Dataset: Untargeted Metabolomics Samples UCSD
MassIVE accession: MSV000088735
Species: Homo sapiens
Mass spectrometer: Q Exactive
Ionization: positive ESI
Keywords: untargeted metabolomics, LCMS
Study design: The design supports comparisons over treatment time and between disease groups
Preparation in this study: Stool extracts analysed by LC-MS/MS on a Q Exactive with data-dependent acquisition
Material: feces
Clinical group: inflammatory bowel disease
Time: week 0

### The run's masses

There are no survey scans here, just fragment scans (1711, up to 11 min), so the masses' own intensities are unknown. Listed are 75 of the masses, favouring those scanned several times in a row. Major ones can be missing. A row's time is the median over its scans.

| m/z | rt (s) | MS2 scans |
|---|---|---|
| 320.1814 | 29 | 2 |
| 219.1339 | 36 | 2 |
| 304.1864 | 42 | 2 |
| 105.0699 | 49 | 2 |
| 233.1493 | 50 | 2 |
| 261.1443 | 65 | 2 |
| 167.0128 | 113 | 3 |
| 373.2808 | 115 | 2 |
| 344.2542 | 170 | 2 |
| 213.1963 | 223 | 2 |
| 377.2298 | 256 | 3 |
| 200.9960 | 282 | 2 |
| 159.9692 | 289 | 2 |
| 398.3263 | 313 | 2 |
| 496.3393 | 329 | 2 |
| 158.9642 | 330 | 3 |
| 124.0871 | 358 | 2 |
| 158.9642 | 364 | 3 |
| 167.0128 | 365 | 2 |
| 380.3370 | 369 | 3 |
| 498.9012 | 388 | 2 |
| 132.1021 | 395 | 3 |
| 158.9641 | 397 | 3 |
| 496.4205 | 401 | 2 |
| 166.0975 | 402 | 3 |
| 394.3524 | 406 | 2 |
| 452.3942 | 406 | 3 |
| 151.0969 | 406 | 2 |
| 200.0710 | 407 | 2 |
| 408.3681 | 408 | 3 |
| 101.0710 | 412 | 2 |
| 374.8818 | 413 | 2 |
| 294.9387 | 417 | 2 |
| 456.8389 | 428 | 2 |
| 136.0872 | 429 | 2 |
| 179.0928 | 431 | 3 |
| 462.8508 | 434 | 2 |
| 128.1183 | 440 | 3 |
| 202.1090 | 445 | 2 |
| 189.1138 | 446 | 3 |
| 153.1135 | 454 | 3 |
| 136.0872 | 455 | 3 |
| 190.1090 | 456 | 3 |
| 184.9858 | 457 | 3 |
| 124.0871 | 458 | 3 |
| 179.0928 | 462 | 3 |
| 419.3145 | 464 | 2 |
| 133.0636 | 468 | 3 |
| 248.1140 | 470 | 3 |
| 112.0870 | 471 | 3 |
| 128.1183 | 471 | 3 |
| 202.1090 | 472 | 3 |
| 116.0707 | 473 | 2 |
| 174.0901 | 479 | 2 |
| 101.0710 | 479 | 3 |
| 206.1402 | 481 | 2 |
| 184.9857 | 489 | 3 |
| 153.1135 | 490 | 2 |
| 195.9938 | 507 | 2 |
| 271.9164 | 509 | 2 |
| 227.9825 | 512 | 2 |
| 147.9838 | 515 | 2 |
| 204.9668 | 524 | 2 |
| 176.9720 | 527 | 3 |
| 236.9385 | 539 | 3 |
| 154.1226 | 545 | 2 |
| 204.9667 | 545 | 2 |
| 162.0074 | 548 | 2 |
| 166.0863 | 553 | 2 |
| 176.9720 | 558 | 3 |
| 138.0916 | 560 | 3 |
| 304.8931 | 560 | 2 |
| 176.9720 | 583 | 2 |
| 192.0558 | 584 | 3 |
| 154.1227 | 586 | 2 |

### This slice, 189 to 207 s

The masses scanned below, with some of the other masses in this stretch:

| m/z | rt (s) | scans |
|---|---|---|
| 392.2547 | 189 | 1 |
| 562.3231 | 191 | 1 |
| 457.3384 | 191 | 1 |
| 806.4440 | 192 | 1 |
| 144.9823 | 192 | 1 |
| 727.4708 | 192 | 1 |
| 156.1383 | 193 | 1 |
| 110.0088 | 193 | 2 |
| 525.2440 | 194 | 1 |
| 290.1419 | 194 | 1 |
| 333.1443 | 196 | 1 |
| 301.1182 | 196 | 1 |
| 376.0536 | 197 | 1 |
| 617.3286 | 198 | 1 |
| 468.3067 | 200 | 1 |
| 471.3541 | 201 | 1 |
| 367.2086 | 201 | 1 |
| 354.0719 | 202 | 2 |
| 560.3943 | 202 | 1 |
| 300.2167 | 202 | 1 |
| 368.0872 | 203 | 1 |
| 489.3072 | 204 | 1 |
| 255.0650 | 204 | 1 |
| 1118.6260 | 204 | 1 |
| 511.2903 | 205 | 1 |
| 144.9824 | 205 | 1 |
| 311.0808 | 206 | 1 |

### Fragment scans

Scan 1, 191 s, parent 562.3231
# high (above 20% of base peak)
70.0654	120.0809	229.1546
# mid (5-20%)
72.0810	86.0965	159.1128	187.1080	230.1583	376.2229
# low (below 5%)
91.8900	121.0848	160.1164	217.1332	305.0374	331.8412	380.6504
C28H44N5O7+; most likely C28H43N5O7 as [M+H]+. No structure assigned.
Peak assignments: 376.2229: C20H30N3O4+; 229.1546: C11H21N2O3+; 217.1332: C13H17N2O+; 187.1080: C8H15N2O3+; 159.1128: C7H15N2O2+; 120.0809: C8H10N+; 86.0965: C5H12N+; 72.0810: C4H10N+; 70.0654: C4H8N+

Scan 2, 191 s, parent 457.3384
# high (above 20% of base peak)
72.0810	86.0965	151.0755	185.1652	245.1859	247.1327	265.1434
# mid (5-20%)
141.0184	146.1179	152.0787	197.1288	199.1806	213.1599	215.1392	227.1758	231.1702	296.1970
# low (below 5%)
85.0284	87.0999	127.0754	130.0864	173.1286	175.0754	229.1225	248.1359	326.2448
C23H45N4O5+; most likely C23H44N4O5 as [M+H]+. No structure assigned. This scan alone may not settle the call.
Peak assignments: 296.1970: C15H26N3O3+; 247.1327: C15H19O3+; 245.1859: C12H25N2O3+; 231.1702: C11H23N2O3+; 227.1758: C12H23N2O2+; 215.1392: C10H19N2O3+; 213.1599: C11H21N2O2+; 199.1806: C11H23N2O+; 197.1288: C10H17N2O2+; 185.1652: C10H21N2O+; 175.0754: C11H11O2+; 151.0755: C9H11O2+; 146.1179: C7H16NO2+; 141.0184: C6H5O4+; 127.0754: C7H11O2+; 86.0965: C5H12N+; 85.0284: C4H5O2+; 72.0810: C4H10N+

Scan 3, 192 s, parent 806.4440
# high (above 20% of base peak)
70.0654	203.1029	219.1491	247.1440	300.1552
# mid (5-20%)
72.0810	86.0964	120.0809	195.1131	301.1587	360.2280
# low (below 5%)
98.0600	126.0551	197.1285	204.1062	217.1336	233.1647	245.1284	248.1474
The ion is C42H60N7O9+. Class: Polypeptides.
Peak assignments: 360.2280: C20H30N3O3+; 300.1552: C13H22N3O5+; 247.1440: C14H19N2O2+; 245.1284: C14H17N2O2+; 233.1647: C14H21N2O+; 219.1491: C13H19N2O+; 217.1336: C13H17N2O+; 203.1029: C8H15N2O4+; 197.1285: C10H17N2O2+; 195.1131: C10H15N2O2+; 126.0551: C6H8NO2+; 120.0809: C8H10N+; 86.0964: C5H12N+; 72.0810: C4H10N+; 70.0654: C4H8N+

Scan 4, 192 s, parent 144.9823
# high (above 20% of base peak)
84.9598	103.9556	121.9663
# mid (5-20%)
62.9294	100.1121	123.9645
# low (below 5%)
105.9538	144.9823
Likely inorganic or metal-containing ion.

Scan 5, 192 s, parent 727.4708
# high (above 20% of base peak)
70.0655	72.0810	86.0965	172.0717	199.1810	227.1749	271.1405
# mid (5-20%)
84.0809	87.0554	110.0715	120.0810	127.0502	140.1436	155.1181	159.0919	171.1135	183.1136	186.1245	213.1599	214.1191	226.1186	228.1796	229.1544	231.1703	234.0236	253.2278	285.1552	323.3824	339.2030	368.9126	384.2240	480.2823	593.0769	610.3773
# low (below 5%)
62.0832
By mass alone: 172.0717 C6H10N3O3+, 159.0919 C10H11N2+, 155.1181 C8H15N2O+, 140.1436 C9H18N+, 127.0502 C5H7N2O2+, 120.0810 C8H10N+, 110.0715 C5H8N3+, 87.0554 C3H7N2O+, 86.0965 C5H12N+, 84.0809 C5H10N+, 72.0810 C4H10N+, 70.0655 C4H8N+. Often a marker: 86.0965 (leucine or isoleucine immonium), 70.0655 (proline immonium); isomers are possible. No formula scored well. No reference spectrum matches.

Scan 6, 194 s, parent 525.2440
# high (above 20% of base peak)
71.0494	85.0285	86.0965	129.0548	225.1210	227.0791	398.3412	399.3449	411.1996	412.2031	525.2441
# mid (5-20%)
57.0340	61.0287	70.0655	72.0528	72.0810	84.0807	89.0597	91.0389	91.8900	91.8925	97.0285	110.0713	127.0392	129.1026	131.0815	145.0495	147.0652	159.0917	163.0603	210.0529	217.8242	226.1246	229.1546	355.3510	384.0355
By mass alone: 163.0603 C6H11O5+, 159.0917 C10H11N2+, 147.0652 C6H11O4+, 145.0495 C6H9O4+, 131.0815 C5H11N2O2+, 129.1026 C6H13N2O+, 129.0548 C6H9O3+, 127.0392 C6H7O3+, 110.0713 C5H8N3+, 97.0285 C5H5O2+, 91.0389 C3H7O3+, 89.0597 C4H9O2+, 86.0965 C5H12N+, 85.0285 C4H5O2+, 84.0807 C5H10N+, 72.0810 C4H10N+, 71.0494 C4H7O+, 70.0655 C4H8N+, 61.0287 C2H5O2+, 57.0340 C3H5O+. Often a marker: 86.0965 (leucine or isoleucine immonium); isomers are possible. No formula scored well. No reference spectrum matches.

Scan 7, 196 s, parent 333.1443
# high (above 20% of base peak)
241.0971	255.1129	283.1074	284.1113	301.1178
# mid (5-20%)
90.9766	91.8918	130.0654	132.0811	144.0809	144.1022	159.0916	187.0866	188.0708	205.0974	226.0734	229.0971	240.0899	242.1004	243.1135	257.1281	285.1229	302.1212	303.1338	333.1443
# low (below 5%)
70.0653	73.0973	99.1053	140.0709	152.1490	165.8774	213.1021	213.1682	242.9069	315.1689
C17H21N2O5+; most likely C17H20N2O5 as [M+H]+. No structure assigned.
Peak assignments: 333.1443: C17H21N2O5+ precursor; 303.1338: C16H19N2O4+ loss of CH2O; 301.1178: C16H17N2O4+ loss of CH4O; 285.1229: C16H17N2O3+ loss of CH4O2; 283.1074: C16H15N2O3+; 257.1281: C15H17N2O2+ loss of C2H4O3; 255.1129: C15H15N2O2+ loss of C2H6O3; 243.1135: C14H15N2O2+ loss of C3H6O3; 241.0971: C14H13N2O2+ loss of C3H8O3; 229.0971: C13H13N2O2+; 226.0734: C13H10N2O2+•; 213.1021: C13H13N2O+; 205.0974: C11H13N2O2+; 188.0708: C11H10NO2+; 187.0866: C11H11N2O+; 159.0916: C10H11N2+; 144.1022: C7H14NO2+; 144.0809: C10H10N+; 140.0709: C7H10NO2+; 132.0811: C9H10N+; 130.0654: C9H8N+; 70.0653: C4H8N+

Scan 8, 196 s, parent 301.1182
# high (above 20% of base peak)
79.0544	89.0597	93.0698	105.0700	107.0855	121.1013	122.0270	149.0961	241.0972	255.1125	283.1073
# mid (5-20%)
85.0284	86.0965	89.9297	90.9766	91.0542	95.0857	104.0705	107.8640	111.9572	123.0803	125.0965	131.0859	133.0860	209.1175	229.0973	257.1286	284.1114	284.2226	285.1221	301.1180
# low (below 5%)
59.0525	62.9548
The ion is C16H17N2O4+.
Peak assignments: 301.1180: C16H17N2O4+ precursor; 283.1073: C16H15N2O3+ loss of H2O; 257.1286: C15H17N2O2+ loss of CO2; 255.1125: C15H15N2O2+ loss of CH2O2; 241.0972: C14H13N2O2+ loss of C2H4O2; 229.0973: C13H13N2O2+ loss of C3H4O2; 149.0961: C10H13O+; 131.0859: C10H11+; 125.0965: C8H13O+; 123.0803: C8H11O+; 121.1013: C9H13+; 107.0855: C8H11+; 105.0700: C8H9+; 104.0705: C4H10NO2+; 95.0857: C7H11+; 93.0698: C7H9+; 91.0542: C7H7+; 85.0284: C4H5O2+; 79.0544: C6H7+

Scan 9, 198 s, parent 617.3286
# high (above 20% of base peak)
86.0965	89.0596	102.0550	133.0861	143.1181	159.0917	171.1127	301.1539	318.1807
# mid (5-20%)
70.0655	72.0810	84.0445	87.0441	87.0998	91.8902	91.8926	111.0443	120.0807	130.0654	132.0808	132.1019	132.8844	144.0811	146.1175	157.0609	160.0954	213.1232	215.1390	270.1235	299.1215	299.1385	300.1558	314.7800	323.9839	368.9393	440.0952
C30H45N6O8+; most likely C30H44N6O8 as [M+H]+. No structure assigned. Class: Polypeptides.
Peak assignments: 318.1807: C17H24N3O3+; 300.1558: C13H22N3O5+; 299.1385: C17H19N2O3+; 270.1235: C15H16N3O2+; 215.1390: C10H19N2O3+; 213.1232: C10H17N2O3+; 171.1127: C8H15N2O2+; 159.0917: C10H11N2+; 157.0609: C6H9N2O3+; 146.1175: C7H16NO2+; 144.0811: C10H10N+; 143.1181: C7H15N2O+; 132.1019: C6H14NO2+; 132.0808: C9H10N+; 130.0654: C9H8N+; 120.0807: C8H10N+; 111.0443: C6H7O2+; 102.0550: C4H8NO2+; 87.0441: C4H7O2+; 86.0965: C5H12N+; 84.0445: C4H6NO+; 72.0810: C4H10N+; 70.0655: C4H8N+

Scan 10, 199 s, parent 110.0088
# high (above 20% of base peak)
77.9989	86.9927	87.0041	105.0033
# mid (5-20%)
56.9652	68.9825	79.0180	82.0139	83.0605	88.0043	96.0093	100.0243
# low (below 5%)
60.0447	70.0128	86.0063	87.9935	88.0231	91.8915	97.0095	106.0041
Probably not a sample metabolite as such: magnesium adduct ion, MgC3H4NO2+.

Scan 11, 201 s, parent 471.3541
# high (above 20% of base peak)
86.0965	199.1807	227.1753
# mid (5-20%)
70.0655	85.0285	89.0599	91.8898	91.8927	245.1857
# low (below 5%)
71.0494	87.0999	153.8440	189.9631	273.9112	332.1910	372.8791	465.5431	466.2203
C24H47N4O5+; most likely C24H46N4O5 as [M+H]+. No structure assigned.
Peak assignments: 245.1857: C12H25N2O3+; 227.1753: C12H23N2O2+; 199.1807: C11H23N2O+; 86.0965: C5H12N+; 85.0285: C4H5O2+; 70.0655: C4H8N+

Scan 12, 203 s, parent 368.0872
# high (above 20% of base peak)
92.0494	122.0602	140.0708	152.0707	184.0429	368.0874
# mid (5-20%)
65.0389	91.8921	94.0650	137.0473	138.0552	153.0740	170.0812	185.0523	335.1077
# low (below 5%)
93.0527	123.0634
Pantoprazole sulfide, C16H15F2N3O3S, [M+H]+, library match (level 2). SMILES COc1ccnc(CSc2nc3cc(OC(F)F)ccc3[nH]2)c1OC.
Peak assignments: 368.0874: C16H16F2N3O3S+ precursor; 185.0523: C8H7F2N2O+ (piece *c1nc2cc(OC(F)F)ccc2[nH]1); 184.0429: C8H10NO2S+ (piece *SCc1nccc(OC)c1OC); 152.0707: C8H10NO2+ (piece *Cc1nccc(OC)c1OC); 122.0602: C7H8NO+; 94.0650: C6H8N+; 92.0494: C6H6N+

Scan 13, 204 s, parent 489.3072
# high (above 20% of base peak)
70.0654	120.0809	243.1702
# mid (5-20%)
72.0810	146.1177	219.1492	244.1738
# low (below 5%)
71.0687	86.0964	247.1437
The ion is C26H41N4O5+. Class: Polypeptides.
Peak assignments: 243.1702: C12H23N2O3+; 219.1492: C13H19N2O+; 146.1177: C7H16NO2+; 120.0809: C8H10N+; 86.0964: C5H12N+; 72.0810: C4H10N+; 70.0654: C4H8N+

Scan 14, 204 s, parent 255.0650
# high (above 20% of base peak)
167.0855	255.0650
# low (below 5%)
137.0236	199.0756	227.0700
The ion is C15H11O4+.
Peak assignments: 255.0650: C15H11O4+ precursor; 227.0700: C14H11O3+ loss of CO; 199.0756: C13H11O2+ loss of C2O2; 167.0855: C13H11+ loss of C2O4; 137.0236: C7H5O3+

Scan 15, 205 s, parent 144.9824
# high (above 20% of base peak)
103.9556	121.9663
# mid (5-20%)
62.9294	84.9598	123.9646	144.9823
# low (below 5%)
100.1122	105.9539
Likely inorganic or metal-containing ion.

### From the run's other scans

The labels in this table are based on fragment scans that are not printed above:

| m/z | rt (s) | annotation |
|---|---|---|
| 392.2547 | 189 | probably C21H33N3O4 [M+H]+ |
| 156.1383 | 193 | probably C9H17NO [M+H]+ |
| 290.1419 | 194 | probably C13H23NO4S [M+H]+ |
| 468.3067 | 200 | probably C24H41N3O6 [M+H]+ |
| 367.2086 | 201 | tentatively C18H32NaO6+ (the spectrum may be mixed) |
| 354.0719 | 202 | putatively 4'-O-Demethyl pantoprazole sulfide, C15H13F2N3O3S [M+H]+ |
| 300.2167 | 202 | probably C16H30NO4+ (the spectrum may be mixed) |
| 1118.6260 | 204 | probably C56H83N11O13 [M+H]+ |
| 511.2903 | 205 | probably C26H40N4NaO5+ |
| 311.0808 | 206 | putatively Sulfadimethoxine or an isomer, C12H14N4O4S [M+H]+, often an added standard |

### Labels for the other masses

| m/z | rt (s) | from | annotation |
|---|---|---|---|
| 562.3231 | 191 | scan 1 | probably C28H43N5O7 [M+H]+ |
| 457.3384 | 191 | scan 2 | probably C23H44N4O5 [M+H]+ |
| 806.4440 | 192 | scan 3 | C42H60N7O9+ |
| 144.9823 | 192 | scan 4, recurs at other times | probably an inorganic or metal-containing ion (perhaps background, or a peak's tail) |
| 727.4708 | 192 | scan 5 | unknown |
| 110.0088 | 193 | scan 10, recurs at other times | probably a magnesium adduct ion (perhaps background, or a peak's tail) |
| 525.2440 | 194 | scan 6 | unknown |
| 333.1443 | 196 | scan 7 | probably C17H20N2O5 [M+H]+ |
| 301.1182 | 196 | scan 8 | C16H17N2O4+ |
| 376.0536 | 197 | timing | probably [M+Na]+ of the molecule that gives 354.0719 (putatively 4'-O-Demethyl pantoprazole sulfide) |
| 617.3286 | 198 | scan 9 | probably C30H44N6O8 [M+H]+ |
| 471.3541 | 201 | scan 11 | probably C24H46N4O5 [M+H]+ |
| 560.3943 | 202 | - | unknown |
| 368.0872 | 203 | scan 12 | putatively Pantoprazole sulfide, C16H15F2N3O3S [M+H]+ |
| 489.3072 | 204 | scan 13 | C26H41N4O5+ |
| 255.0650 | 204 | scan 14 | C15H11O4+ |
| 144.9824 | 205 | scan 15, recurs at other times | probably an inorganic or metal-containing ion (perhaps background, or a peak's tail) |

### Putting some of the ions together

- At 202 s, 2 masses probably come from one molecule, putatively 4'-O-Demethyl pantoprazole sulfide (C15H13F2N3O3S): 354.0719 [M+H]+ and 376.0536 [M+Na]+.